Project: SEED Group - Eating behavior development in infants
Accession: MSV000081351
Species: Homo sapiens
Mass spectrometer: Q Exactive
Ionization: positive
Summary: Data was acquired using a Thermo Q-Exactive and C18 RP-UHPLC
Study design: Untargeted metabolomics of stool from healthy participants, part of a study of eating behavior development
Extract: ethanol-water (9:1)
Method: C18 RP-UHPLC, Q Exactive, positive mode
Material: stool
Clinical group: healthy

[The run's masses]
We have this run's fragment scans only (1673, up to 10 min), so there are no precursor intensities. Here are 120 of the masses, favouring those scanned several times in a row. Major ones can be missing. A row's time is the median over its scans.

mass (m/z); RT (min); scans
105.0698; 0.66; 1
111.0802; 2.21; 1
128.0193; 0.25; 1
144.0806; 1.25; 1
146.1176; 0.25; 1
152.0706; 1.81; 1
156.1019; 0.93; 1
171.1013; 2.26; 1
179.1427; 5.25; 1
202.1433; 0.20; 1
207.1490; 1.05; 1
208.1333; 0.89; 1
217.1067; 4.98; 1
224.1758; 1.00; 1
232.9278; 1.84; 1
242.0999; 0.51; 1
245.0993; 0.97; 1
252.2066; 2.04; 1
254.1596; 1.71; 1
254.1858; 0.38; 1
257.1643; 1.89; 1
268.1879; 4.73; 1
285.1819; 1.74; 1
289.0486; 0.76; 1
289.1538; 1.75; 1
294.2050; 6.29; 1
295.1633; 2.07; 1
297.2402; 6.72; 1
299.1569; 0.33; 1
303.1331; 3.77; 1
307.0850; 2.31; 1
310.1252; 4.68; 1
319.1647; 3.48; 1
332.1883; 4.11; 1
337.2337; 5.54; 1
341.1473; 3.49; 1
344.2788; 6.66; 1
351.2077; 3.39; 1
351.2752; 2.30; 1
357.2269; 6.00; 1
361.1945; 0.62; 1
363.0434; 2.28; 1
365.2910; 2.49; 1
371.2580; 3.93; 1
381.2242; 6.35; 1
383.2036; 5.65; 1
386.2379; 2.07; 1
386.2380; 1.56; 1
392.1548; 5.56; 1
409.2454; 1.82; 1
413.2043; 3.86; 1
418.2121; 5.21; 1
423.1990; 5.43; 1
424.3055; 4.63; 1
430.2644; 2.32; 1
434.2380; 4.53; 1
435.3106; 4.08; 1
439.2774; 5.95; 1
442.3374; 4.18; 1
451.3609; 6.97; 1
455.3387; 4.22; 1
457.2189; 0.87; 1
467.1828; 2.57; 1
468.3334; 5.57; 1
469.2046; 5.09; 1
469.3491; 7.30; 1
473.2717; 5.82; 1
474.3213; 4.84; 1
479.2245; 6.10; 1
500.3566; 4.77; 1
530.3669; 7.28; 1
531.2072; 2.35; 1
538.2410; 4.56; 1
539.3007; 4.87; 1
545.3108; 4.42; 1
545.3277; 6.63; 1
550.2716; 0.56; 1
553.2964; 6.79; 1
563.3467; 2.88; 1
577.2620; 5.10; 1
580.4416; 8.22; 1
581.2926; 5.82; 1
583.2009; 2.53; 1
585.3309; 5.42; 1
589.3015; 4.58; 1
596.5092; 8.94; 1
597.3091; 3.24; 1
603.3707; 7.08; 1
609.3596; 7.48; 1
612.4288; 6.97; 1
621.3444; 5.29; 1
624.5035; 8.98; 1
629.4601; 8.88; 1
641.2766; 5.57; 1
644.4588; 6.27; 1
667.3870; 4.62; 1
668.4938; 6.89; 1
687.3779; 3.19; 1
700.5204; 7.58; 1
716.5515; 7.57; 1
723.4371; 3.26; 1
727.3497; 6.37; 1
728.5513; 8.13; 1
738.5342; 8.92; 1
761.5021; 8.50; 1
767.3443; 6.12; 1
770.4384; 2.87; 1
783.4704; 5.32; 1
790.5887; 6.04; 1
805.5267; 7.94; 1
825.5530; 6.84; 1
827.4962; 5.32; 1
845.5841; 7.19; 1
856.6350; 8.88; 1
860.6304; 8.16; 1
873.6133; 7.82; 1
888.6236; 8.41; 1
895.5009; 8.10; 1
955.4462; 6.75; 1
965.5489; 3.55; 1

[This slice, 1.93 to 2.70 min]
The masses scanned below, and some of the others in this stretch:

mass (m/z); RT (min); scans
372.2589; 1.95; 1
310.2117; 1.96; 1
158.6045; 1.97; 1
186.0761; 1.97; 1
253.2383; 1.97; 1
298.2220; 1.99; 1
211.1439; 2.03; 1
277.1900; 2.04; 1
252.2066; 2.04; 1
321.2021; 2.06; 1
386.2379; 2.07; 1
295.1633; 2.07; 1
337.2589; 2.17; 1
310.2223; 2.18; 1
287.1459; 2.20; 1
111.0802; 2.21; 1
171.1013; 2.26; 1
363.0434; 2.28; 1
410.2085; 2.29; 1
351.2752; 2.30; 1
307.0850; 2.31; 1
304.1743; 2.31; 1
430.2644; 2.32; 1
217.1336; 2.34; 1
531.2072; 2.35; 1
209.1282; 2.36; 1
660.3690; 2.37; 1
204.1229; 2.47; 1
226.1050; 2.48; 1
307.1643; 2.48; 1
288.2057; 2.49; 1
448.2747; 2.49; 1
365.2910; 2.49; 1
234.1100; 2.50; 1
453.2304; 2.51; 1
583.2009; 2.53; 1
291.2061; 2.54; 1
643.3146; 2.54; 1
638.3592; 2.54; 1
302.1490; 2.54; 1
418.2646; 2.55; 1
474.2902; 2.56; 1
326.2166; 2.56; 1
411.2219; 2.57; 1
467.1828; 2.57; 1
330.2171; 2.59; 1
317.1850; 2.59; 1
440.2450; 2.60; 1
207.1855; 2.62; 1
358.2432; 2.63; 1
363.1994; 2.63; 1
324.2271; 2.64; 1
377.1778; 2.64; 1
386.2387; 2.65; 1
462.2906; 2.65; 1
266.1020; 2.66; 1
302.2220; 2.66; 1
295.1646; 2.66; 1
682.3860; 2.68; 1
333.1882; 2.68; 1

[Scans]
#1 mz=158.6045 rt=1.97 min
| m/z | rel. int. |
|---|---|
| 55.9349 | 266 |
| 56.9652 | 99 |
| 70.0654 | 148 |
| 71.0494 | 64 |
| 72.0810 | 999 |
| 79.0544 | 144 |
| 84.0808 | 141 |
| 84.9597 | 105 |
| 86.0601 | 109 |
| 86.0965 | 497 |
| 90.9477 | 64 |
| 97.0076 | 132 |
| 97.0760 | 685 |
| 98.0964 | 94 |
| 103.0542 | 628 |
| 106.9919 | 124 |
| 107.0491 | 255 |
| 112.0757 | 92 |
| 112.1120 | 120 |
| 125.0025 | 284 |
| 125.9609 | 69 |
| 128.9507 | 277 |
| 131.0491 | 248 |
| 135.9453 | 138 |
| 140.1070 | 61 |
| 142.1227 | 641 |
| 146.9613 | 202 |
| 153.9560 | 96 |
No formula scored well. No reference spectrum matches.

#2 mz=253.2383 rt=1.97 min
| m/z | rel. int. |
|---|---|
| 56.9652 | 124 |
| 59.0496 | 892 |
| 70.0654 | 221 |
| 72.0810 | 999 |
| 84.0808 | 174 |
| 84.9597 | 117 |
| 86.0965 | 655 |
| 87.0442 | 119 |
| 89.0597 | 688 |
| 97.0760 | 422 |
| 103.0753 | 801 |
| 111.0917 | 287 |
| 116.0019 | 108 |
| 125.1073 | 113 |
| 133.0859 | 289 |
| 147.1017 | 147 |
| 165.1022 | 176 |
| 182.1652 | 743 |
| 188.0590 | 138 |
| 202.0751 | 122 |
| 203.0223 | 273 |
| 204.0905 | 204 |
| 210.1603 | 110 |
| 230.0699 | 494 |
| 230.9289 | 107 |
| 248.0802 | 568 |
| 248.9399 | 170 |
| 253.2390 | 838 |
Small ions: 125.1073 C7H13N2+, 111.0917 C6H11N2+, 97.0760 C5H9N2+, 86.0965 C5H12N+, 84.0808 C5H10N+, 72.0810 C4H10N+, 70.0654 C4H8N+. No formula scored well. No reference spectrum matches.

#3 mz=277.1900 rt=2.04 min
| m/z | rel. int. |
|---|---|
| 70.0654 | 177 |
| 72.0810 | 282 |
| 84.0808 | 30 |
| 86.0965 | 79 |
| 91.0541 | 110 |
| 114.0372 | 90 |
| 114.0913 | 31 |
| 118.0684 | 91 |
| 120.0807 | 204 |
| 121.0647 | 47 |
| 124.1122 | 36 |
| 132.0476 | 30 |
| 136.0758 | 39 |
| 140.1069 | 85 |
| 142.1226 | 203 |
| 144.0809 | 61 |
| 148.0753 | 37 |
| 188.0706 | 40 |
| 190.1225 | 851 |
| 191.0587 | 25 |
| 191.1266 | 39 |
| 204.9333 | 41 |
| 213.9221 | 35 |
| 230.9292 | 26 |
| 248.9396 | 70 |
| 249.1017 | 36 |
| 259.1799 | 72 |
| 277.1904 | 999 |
Likely formula C16H24N2O2 ([M+H]+, ion C16H25N2O2+).
Annotated peaks:
  70.0654: C4H8N+
  72.0810: C4H10N+
  86.0965: C5H12N+ (loss of C11H13NO2)
  91.0541: C7H7+ (loss of C9H18N2O2)
  120.0807: C8H10N+ (loss of C8H15NO2)
  121.0647: C8H9O+ (loss of C8H16N2O)
  124.1122: C8H14N+ (loss of C8H11NO2)
  136.0758: C8H10NO+ (loss of C8H15NO)
  140.1069: C8H14NO+ (loss of C8H11NO)
  142.1226: C8H16NO+ (loss of C8H9NO)
  144.0809: C10H10N+ (loss of C6H15NO2)
  148.0753: C9H10NO+ (loss of C7H15NO)
  190.1225: C12H16NO+ (loss of C4H9NO)
  259.1799: C16H23N2O+ (loss of H2O)
  277.1904: C16H25N2O2+ precursor

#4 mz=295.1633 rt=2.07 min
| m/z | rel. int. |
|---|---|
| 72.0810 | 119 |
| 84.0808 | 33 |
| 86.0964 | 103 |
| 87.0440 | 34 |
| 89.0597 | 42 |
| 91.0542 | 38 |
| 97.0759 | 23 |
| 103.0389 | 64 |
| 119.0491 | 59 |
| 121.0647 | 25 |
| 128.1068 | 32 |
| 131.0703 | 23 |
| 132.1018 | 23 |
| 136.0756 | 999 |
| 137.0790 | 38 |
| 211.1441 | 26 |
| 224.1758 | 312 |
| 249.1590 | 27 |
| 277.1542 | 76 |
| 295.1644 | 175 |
Likely formula C15H22N2O4 ([M+H]+, ion C15H23N2O4+). Likely class: Carboxylic acids and derivatives.
Annotated peaks:
  72.0810: C4H10N+
  86.0964: C5H12N+
  103.0389: C4H7O3+ (loss of C11H16N2O)
  119.0491: C8H7O+ (loss of C7H16N2O3)
  136.0756: C8H10NO+ (loss of C7H13NO3)
  277.1542: C15H21N2O3+ (loss of H2O)
  295.1644: C15H23N2O4+ precursor

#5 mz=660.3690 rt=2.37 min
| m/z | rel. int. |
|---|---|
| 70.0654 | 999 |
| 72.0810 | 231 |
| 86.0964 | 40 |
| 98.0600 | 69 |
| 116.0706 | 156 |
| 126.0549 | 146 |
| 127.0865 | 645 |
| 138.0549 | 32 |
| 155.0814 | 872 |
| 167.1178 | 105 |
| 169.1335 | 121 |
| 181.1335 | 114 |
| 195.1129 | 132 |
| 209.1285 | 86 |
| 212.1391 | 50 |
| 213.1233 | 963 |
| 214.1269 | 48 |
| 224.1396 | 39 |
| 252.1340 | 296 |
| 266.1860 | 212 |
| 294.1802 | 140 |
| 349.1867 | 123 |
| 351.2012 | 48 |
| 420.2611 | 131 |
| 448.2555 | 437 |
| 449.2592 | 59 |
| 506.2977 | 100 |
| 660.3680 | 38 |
Likely formula C32H49N7O8 ([M+H]+, ion C32H50N7O8+).
Annotated peaks:
  70.0654: C4H8N+
  72.0810: C4H10N+
  98.0600: C5H8NO+
  116.0706: C5H10NO2+
  126.0549: C6H8NO2+
  127.0865: C6H11N2O+
  155.0814: C7H11N2O2+
  167.1178: C9H15N2O+
  169.1335: C9H17N2O+
  181.1335: C10H17N2O+
  195.1129: C10H15N2O2+
  209.1285: C11H17N2O2+
  212.1391: C10H18N3O2+
  213.1233: C10H17N2O3+
  252.1340: C12H18N3O3+
  266.1860: C14H24N3O2+
  294.1802: C15H24N3O3+
  448.2555: C22H34N5O5+
  506.2977: C25H40N5O6+ (loss of C7H10N2O2)
  660.3680: C32H50N7O8+ precursor
Ranked candidates for C32H49N7O8 [M+H]+:
  0.17 CC(C)C(NC(=O)C1CCCN1C(=O)C1CCCN1C(=O)C1CCCN1C(=O)CN)C(=O)N1CCCC1C(=O)N1CCCC1C(=O)O (in silico)
  0.83 something else

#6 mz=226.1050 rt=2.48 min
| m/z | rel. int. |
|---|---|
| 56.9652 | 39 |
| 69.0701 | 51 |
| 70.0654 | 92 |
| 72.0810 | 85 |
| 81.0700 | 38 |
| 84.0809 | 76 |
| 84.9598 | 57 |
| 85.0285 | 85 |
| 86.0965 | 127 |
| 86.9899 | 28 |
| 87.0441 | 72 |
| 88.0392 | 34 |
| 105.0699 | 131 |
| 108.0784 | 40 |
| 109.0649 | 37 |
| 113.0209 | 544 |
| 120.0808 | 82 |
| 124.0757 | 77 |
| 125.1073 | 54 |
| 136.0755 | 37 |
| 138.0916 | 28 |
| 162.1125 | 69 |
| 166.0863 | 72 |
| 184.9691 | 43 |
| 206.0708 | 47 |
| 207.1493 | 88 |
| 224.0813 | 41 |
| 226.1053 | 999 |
Likely formula C9H17NO4 ([M+Na]+, ion C9H17NNaO4+). Another ion of the same compound would help confirm this.
Annotated peaks:
  69.0701: C5H9+ (loss of C4H8NNaO4)
  70.0654: C4H8N+ (loss of C5H9NaO4)
  72.0810: C4H10N+ (loss of C5H7NaO4)
  81.0700: C6H9+ (loss of C3H8NNaO4)
  84.0809: C5H10N+ (loss of C4H7NaO4)
  85.0285: C4H5O2+ (loss of C5H12NNaO2)
  86.0965: C5H12N+ (loss of C4H5NaO4)
  87.0441: C4H7O2+ (loss of C5H10NNaO2)
  88.0392: C3H6NO2+ (loss of C6H11NaO2)
  105.0699: C8H9+
  108.0784: C5H11NNa+ (loss of C4H6O4)
  109.0649: C7H9O+
  113.0209: C3H6NaO3+ (loss of C6H11NO)
  120.0808: C8H10N+
  124.0757: C7H10NO+
  136.0755: C8H10NO+
  138.0916: C8H12NO+
  162.1125: C7H16NO3+ (loss of C2HNaO)
  166.0863: C9H12NO2+
  226.1053: C9H17NNaO4+ precursor

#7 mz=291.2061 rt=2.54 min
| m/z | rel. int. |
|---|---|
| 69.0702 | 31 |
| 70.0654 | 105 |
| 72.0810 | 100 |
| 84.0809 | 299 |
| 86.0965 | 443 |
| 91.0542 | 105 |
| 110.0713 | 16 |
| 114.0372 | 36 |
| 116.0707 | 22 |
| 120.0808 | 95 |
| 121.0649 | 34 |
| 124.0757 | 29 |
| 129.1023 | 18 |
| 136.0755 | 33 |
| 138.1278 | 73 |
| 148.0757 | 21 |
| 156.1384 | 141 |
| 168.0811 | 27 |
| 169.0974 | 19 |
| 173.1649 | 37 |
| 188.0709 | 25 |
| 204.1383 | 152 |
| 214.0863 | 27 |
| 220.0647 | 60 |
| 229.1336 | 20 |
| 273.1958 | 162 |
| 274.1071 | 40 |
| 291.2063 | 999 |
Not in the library, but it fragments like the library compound (CCCC(=O)NCCCCCNC(C)=O) offset by +76.0313 = +C6H4. So [M+H]+ of C17H26N2O2. The scaffold is a hypothesis.
Annotated peaks:
  69.0702: C5H9+
  70.0654: C4H8N+
  72.0810: C4H10N+
  84.0809: C5H10N+
  86.0965: C5H12N+
  116.0707: C5H10NO2+ (loss of C12H17N)
  136.0755: C8H10NO+ (loss of C9H17NO)
  138.1278: C9H16N+ (loss of C8H11NO2)
  148.0757: C9H10NO+ (loss of C8H17NO)
  156.1384: C9H18NO+ (loss of C8H9NO)
  173.1649: C9H21N2O+ (loss of C8H6O)
  204.1383: C13H18NO+ (loss of C4H9NO)
  229.1336: C14H17N2O+
  273.1958: C17H25N2O+ (loss of H2O)
  291.2063: C17H27N2O2+ precursor

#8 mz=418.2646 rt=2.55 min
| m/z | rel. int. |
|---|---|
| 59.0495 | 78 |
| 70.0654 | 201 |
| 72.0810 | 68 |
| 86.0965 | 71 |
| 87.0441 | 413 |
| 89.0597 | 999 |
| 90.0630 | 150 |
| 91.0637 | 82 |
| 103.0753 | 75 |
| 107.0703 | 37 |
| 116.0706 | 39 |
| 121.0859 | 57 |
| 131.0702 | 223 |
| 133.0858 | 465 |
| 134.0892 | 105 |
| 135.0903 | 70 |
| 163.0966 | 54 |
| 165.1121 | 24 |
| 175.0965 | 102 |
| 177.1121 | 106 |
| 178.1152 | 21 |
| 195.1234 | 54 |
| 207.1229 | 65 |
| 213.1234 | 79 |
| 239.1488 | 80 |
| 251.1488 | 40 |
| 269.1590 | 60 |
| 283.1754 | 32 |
Ion formula probably C17H40NO10+.
Annotated peaks:
  59.0495: C3H7O+
  87.0441: C4H7O2+
  89.0597: C4H9O2+
  103.0753: C5H11O2+
  121.0859: C5H13O3+
  131.0702: C6H11O3+
  163.0966: C7H15O4+
  175.0965: C8H15O4+
  177.1121: C8H17O4+
  195.1234: C8H19O5+
  207.1229: C9H19O5+
  239.1488: C10H23O6+ (loss of C7H17NO4)
  269.1590: C11H25O7+ (loss of C6H15NO3)

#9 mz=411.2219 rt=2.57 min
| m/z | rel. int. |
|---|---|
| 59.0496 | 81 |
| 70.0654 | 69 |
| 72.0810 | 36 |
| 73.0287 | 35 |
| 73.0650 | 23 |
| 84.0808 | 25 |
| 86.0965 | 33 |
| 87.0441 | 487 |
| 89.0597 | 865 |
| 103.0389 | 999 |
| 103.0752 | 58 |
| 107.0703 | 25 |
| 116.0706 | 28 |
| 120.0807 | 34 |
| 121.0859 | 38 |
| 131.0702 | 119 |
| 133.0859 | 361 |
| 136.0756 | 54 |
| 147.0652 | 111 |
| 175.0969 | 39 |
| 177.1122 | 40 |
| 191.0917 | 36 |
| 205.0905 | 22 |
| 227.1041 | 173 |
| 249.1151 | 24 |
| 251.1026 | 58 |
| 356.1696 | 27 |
Likely formula C18H34O10 ([M+H]+, ion C18H35O10+).
Annotated peaks:
  59.0496: C3H7O+
  87.0441: C4H7O2+
  89.0597: C4H9O2+
  103.0389: C4H7O3+
  103.0752: C5H11O2+
  131.0702: C6H11O3+
  147.0652: C6H11O4+
  177.1122: C8H17O4+
Ranked candidates for C18H34O10 [M+H]+:
  0.15 O=C1COCCOCCOCCOCCOCCOCCOCCOCCO1 (in silico)
  0.85 something else

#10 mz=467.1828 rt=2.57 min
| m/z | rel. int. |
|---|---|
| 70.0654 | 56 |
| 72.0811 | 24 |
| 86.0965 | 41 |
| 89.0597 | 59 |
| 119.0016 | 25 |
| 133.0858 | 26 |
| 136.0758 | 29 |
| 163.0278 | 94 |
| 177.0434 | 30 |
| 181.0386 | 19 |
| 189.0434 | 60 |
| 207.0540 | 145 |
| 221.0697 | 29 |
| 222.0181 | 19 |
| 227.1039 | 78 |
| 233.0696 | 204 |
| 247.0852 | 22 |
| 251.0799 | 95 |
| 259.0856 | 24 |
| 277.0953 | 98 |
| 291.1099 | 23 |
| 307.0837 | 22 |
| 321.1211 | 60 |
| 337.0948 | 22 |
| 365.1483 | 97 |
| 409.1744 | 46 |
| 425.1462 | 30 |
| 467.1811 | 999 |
Small ions: 136.0758 C8H10NO+, 89.0597 C4H9O2+, 86.0965 C5H12N+, 72.0811 C4H10N+, 70.0654 C4H8N+. No formula scored well. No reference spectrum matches.

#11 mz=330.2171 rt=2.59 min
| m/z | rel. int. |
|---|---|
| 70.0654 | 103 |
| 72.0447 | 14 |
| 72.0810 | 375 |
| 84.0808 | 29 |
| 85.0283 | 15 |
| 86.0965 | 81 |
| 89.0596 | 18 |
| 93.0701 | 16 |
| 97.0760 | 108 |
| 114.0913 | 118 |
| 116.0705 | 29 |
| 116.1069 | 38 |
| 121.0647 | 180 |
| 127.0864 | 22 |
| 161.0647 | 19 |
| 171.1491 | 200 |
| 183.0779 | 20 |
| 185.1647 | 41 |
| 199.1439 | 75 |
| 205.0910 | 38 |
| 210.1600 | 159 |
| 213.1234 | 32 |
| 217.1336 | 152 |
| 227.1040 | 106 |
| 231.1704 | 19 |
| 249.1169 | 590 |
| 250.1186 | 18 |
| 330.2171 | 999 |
Small ions: 121.0647 C8H9O+, 114.0913 C6H12NO+, 97.0760 C5H9N2+, 86.0965 C5H12N+, 72.0810 C4H10N+, 70.0654 C4H8N+. No formula scored well. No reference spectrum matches.

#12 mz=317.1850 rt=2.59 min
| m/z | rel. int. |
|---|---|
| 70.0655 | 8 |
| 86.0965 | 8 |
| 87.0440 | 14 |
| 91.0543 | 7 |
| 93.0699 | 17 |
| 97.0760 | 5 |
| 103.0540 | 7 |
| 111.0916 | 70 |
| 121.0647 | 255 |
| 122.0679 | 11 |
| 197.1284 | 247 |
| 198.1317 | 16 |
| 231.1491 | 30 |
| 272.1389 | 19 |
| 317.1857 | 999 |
Ion formula probably C18H25N2O3+.
Annotated peaks:
  87.0440: C4H7O2+
  93.0699: C7H9+
  111.0916: C6H11N2+
  121.0647: C8H9O+ (loss of C10H16N2O2)
  197.1284: C10H17N2O2+ (loss of C8H8O)
  231.1491: C14H19N2O+ (loss of C4H6O2)
  317.1857: C18H25N2O3+ precursor

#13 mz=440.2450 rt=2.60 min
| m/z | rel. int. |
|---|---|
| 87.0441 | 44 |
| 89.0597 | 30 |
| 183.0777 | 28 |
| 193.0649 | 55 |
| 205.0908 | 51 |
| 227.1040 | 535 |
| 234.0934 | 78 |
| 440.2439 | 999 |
Small ions: 89.0597 C4H9O2+, 87.0441 C4H7O2+. No formula scored well. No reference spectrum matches.

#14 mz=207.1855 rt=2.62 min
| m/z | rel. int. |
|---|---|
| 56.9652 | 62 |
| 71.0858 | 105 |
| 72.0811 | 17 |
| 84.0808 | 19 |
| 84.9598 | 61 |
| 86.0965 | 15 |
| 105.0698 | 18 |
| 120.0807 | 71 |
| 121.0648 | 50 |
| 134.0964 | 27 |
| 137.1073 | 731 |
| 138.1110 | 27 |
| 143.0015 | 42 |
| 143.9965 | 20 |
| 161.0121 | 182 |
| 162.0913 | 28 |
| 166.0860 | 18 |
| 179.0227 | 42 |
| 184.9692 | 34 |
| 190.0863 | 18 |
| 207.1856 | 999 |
Likely formula C13H22N2 ([M+H]+, ion C13H23N2+).
Annotated peaks:
  71.0858: C5H11+ (loss of C8H12N2)
  120.0807: C8H10N+ (loss of C5H13N)
  137.1073: C8H13N2+ (loss of C5H10)
  207.1856: C13H23N2+ precursor

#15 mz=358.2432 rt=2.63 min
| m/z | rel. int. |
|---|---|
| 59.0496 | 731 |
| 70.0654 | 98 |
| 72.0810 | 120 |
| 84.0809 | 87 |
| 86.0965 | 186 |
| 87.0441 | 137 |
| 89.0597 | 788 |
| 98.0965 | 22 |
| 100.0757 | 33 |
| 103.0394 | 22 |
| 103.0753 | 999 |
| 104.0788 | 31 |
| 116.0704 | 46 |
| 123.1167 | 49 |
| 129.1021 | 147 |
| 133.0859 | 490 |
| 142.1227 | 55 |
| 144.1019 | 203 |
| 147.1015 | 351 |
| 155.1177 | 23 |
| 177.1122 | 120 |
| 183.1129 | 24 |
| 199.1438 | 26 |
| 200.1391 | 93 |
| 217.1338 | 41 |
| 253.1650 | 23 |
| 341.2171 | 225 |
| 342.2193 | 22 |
Ion formula C15H36NO8+; adduct and structure open.
Annotated peaks:
  59.0496: C3H7O+
  87.0441: C4H7O2+
  89.0597: C4H9O2+
  103.0753: C5H11O2+
  123.1167: C9H15+
  147.1015: C7H15O3+
  177.1122: C8H17O4+
  341.2171: C15H33O8+ (loss of NH3)

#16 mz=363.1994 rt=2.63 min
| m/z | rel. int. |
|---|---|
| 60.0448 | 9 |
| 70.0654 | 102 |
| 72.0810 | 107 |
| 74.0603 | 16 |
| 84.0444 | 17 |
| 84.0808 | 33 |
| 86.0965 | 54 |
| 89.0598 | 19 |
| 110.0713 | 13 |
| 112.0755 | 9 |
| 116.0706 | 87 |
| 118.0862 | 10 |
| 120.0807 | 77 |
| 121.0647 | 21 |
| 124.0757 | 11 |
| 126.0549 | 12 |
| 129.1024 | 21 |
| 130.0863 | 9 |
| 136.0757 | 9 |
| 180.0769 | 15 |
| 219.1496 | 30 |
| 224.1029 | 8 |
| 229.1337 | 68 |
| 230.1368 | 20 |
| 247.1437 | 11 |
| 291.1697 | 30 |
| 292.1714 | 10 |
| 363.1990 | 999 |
Ion formula probably C16H28N4NaO4+. Another ion of the same compound would help confirm this.
Annotated peaks:
  60.0448: C2H6NO+
  70.0654: C4H8N+
  72.0810: C4H10N+
  74.0603: C3H8NO+
  84.0444: C4H6NO+
  84.0808: C5H10N+
  86.0965: C5H12N+
  110.0713: C5H8N3+
  112.0755: C6H10NO+
  116.0706: C5H10NO2+
  118.0862: C5H12NO2+
  120.0807: C8H10N+
  121.0647: C8H9O+
  124.0757: C7H10NO+
  126.0549: C6H8NO2+
  129.1024: C6H13N2O+
  130.0863: C6H12NO2+
  136.0757: C8H10NO+
  180.0769: C8H10N3O2+ (loss of C8H18NNaO2)
  219.1496: C13H19N2O+ (loss of C3H9N2NaO3)
  224.1029: C10H14N3O3+ (loss of C6H14NNaO)
  229.1337: C14H17N2O+
  247.1437: C14H19N2O2+
  291.1697: C16H23N2O3+
  363.1990: C16H28N4NaO4+ precursor

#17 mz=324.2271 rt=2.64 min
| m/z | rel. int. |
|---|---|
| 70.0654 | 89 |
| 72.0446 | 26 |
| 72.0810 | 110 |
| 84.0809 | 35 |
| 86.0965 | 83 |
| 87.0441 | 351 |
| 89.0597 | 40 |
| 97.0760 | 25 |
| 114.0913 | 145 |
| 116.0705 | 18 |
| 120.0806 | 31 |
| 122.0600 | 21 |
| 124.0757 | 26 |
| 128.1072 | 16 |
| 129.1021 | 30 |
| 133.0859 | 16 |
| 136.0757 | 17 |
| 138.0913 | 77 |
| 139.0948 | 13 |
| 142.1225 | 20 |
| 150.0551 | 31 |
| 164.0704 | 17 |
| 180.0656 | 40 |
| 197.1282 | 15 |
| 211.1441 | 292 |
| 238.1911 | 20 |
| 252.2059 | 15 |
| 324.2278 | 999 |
Ion formula C17H30N3O3+; adduct and structure open. This scan alone may not settle the call.
Annotated peaks:
  70.0654: C4H8N+
  72.0446: C3H6NO+
  72.0810: C4H10N+
  84.0809: C5H10N+
  86.0965: C5H12N+
  87.0441: C4H7O2+
  97.0760: C5H9N2+
  114.0913: C6H12NO+
  116.0705: C5H10NO2+
  120.0806: C8H10N+
  122.0600: C7H8NO+
  124.0757: C7H10NO+
  128.1072: C7H14NO+ (loss of C10H16N2O2)
  129.1021: C6H13N2O+ (loss of C11H17NO2)
  136.0757: C8H10NO+ (loss of C9H20N2O2)
  138.0913: C8H12NO+ (loss of C9H18N2O2)
  142.1225: C8H16NO+ (loss of C9H14N2O2)
  150.0551: C8H8NO2+ (loss of C9H22N2O)
  164.0704: C9H10NO2+ (loss of C8H20N2O)
  180.0656: C9H10NO3+ (loss of C8H20N2)
  197.1282: C10H17N2O2+ (loss of C7H13NO)
  211.1441: C11H19N2O2+ (loss of C6H11NO)
  238.1911: C13H24N3O+ (loss of C4H6O2)
  252.2059: C14H26N3O+ (loss of C3H4O2)
  324.2278: C17H30N3O3+ precursor

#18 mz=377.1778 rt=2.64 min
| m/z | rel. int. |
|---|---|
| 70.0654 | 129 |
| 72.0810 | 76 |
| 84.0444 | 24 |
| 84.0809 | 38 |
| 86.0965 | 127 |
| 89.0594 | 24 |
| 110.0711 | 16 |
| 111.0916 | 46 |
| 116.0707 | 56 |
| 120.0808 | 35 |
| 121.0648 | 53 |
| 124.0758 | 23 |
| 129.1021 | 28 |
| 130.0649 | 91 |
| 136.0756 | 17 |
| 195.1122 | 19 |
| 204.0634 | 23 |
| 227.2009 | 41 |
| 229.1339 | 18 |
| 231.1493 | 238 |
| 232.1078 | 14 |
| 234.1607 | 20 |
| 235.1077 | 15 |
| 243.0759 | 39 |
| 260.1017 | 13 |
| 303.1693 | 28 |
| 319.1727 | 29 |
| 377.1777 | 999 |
Small ions: 136.0756 C8H10NO+, 130.0649 C9H8N+, 124.0758 C7H10NO+, 121.0648 C8H9O+, 120.0808 C8H10N+, 116.0707 C5H10NO2+, 111.0916 C6H11N2+, 110.0711 C5H8N3+, 89.0594 C4H9O2+, 86.0965 C5H12N+, 84.0809 C5H10N+, 84.0444 C4H6NO+, 72.0810 C4H10N+, 70.0654 C4H8N+. No formula scored well. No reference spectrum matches.

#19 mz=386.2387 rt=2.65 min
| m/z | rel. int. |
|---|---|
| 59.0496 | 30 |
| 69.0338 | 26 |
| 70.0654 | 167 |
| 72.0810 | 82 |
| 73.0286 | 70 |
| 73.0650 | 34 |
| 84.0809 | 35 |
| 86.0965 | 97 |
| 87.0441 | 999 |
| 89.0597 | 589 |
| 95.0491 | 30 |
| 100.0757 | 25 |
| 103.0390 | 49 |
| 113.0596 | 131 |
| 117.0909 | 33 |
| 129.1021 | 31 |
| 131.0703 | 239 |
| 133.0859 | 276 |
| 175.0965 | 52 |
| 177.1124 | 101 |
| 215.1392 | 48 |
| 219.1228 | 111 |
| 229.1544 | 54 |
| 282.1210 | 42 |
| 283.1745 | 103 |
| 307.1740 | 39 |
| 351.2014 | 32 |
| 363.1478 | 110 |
Likely formula C16H32O9 ([M+NH4]+, ion C16H36NO9+).
Annotated peaks:
  73.0286: C3H5O2+
  87.0441: C4H7O2+
  89.0597: C4H9O2+
  103.0390: C4H7O3+
  113.0596: C6H9O2+
  131.0703: C6H11O3+
  175.0965: C8H15O4+
  177.1124: C8H17O4+
  283.1745: C12H27O7+ (loss of C4H9NO2)

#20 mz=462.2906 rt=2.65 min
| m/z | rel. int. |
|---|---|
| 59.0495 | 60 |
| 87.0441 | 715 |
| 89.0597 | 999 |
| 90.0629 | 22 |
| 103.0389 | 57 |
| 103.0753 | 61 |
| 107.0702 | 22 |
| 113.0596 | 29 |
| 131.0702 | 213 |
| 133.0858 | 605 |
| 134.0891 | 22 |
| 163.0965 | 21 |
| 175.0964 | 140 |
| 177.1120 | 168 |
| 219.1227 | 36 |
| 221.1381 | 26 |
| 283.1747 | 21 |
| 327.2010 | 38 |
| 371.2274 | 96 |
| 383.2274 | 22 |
[M+NH4]+ of C19H40O11; a weak lead is OCCOCCOCCOCCOCCOCCOCCOCCOCCOCO or something close to it.
Annotated peaks:
  59.0495: C3H7O+
  87.0441: C4H7O2+
  89.0597: C4H9O2+
  103.0389: C4H7O3+
  103.0753: C5H11O2+
  131.0702: C6H11O3+
  175.0964: C8H15O4+
  177.1120: C8H17O4+
  371.2274: C16H35O9+ (loss of C3H9NO2)

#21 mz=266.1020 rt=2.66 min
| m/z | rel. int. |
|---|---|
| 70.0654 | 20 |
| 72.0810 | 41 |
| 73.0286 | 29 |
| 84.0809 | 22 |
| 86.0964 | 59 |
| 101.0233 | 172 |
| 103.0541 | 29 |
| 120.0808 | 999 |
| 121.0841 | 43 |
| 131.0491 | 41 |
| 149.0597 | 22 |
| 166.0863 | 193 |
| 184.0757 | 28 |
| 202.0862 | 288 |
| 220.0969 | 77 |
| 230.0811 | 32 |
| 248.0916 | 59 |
[M+H]+ of C13H15NO5, probably N-succinyl-phenylalanine, O=C(O)CCC(=O)NC(Cc1ccccc1)C(=O)O.
Annotated peaks:
  72.0810: C4H10N+ (loss of C9H6O5)
  86.0964: C5H12N+ (loss of C8H4O5)
  101.0233: C4H5O3+ from *C(=O)CCC(=O)O
  120.0808: C8H10N+ phenylalanine immonium
  131.0491: C9H7O+ (loss of C4H9NO4)
  166.0863: C9H12NO2+ from *NC(Cc1ccccc1)C(=O)O
  202.0862: C12H12NO2+ (loss of CH2O2 + H2O)
  220.0969: C12H14NO3+ (loss of CH2O2)
  248.0916: C13H14NO4+ (loss of H2O)
Ranked candidates for C13H15NO5 [M+H]+:
  0.74 N-succinyl-phenylalanine, O=C(O)CCC(=O)NC(Cc1ccccc1)C(=O)O
  0.26 something else

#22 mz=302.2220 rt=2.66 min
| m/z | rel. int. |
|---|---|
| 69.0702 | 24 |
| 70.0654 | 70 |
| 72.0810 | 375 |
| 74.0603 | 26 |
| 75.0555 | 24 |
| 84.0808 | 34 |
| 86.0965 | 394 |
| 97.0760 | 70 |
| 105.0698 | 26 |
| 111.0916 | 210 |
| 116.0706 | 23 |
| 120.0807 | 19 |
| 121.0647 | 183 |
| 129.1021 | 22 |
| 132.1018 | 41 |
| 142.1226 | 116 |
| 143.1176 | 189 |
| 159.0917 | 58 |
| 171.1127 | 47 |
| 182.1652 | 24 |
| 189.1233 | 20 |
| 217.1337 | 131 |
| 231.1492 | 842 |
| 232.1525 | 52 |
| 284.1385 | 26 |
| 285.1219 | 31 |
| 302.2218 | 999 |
Small ions: 159.0917 C10H11N2+, 142.1226 C8H16NO+, 121.0647 C8H9O+, 111.0916 C6H11N2+, 97.0760 C5H9N2+, 86.0965 C5H12N+, 72.0810 C4H10N+, 70.0654 C4H8N+. Candidate ion formulas, none certain: C18H28N3O+ 0.34. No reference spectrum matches.

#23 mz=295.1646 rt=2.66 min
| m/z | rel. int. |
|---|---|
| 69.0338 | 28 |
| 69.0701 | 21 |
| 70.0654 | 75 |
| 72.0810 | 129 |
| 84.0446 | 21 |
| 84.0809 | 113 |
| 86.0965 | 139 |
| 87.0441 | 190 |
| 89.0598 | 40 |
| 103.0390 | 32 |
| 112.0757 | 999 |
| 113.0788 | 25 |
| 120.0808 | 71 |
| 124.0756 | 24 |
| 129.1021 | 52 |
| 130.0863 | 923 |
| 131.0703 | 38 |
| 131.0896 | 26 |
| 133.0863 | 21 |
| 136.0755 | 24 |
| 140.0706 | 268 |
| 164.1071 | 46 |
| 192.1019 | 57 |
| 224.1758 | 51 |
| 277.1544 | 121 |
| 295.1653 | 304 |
Likely formula C15H22N2O4 ([M+H]+, ion C15H23N2O4+).
Annotated peaks:
  70.0654: C4H8N+
  72.0810: C4H10N+
  84.0809: C5H10N+
  86.0965: C5H12N+
  87.0441: C4H7O2+
  112.0757: C6H10NO+ (loss of C9H13NO3)
  120.0808: C8H10N+ (loss of C7H13NO4)
  129.1021: C6H13N2O+ (loss of C9H10O3)
  130.0863: C6H12NO2+ (loss of C9H11NO2)
  140.0706: C7H10NO2+ (loss of C8H13NO2)
  164.1071: C10H14NO+ (loss of C5H9NO3)
  192.1019: C11H14NO2+ (loss of C4H9NO2)
  277.1544: C15H21N2O3+ (loss of H2O)
  295.1653: C15H23N2O4+ precursor

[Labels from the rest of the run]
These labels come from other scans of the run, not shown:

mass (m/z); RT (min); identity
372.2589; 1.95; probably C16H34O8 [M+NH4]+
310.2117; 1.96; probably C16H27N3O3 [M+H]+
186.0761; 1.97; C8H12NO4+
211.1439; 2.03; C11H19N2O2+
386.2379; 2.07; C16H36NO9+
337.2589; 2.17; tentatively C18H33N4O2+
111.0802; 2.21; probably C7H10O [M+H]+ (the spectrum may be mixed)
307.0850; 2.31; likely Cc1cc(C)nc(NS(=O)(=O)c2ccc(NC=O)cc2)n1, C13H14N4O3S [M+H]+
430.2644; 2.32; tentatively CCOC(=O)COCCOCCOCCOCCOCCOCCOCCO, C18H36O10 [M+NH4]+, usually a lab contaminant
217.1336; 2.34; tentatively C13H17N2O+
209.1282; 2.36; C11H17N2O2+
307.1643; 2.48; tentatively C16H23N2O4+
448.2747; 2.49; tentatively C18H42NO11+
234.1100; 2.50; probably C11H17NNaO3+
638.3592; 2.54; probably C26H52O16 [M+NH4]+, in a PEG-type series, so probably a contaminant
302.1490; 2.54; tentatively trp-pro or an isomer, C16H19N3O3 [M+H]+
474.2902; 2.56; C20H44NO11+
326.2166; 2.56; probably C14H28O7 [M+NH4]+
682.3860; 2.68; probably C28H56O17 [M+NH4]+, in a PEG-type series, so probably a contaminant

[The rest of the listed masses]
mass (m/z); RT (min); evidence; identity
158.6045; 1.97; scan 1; unassigned
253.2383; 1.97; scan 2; unassigned
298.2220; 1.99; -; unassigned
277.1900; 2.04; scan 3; probably C16H24N2O2 [M+H]+
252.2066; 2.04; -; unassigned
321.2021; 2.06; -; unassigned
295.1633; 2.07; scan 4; probably C15H22N2O4 [M+H]+
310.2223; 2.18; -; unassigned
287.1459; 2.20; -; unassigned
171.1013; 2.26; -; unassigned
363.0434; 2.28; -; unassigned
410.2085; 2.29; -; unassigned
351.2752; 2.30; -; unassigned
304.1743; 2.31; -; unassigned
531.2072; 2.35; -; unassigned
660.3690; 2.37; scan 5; probably C32H49N7O8 [M+H]+
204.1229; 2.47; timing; probably [M+H]+ of the molecule that gives 226.1050 (C9H17NO4)
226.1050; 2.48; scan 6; probably C9H17NO4 [M+Na]+
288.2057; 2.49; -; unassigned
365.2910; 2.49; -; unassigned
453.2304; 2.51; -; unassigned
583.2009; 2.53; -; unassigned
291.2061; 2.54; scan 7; probably C17H26N2O2 [M+H]+
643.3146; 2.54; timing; probably [M+Na]+ of the molecule that gives 638.3592 (C26H52O16), in a PEG-type series, so probably a contaminant
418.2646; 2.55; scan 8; tentatively C17H40NO10+
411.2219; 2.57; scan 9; probably C18H34O10 [M+H]+
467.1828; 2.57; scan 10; unassigned
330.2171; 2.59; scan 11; unassigned
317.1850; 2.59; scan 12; tentatively C18H25N2O3+
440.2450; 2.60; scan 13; unassigned
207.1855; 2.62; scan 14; probably C13H22N2 [M+H]+
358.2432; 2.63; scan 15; C15H36NO8+
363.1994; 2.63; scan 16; tentatively C16H28N4NaO4+
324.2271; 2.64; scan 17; probably C17H30N3O3+
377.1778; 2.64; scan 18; unassigned
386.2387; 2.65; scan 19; probably C16H32O9 [M+NH4]+
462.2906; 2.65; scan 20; tentatively OCCOCCOCCOCCOCCOCCOCCOCCOCCOCO or an isomer, C19H40O11 [M+NH4]+, usually a lab contaminant
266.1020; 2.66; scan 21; likely N-succinyl-phenylalanine, C13H15NO5 [M+H]+
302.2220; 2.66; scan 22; unassigned
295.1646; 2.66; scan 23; probably C15H22N2O4 [M+H]+
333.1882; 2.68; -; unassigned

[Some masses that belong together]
- At 2.48 min, 2 masses probably come from one molecule, C9H17NO4: 226.1050 [M+Na]+ and 204.1229 [M+H]+.
- At 2.54 min, 2 masses probably come from one molecule, C26H52O16, in a PEG-type series, so probably a contaminant: 638.3592 [M+NH4]+ and 643.3146 [M+Na]+.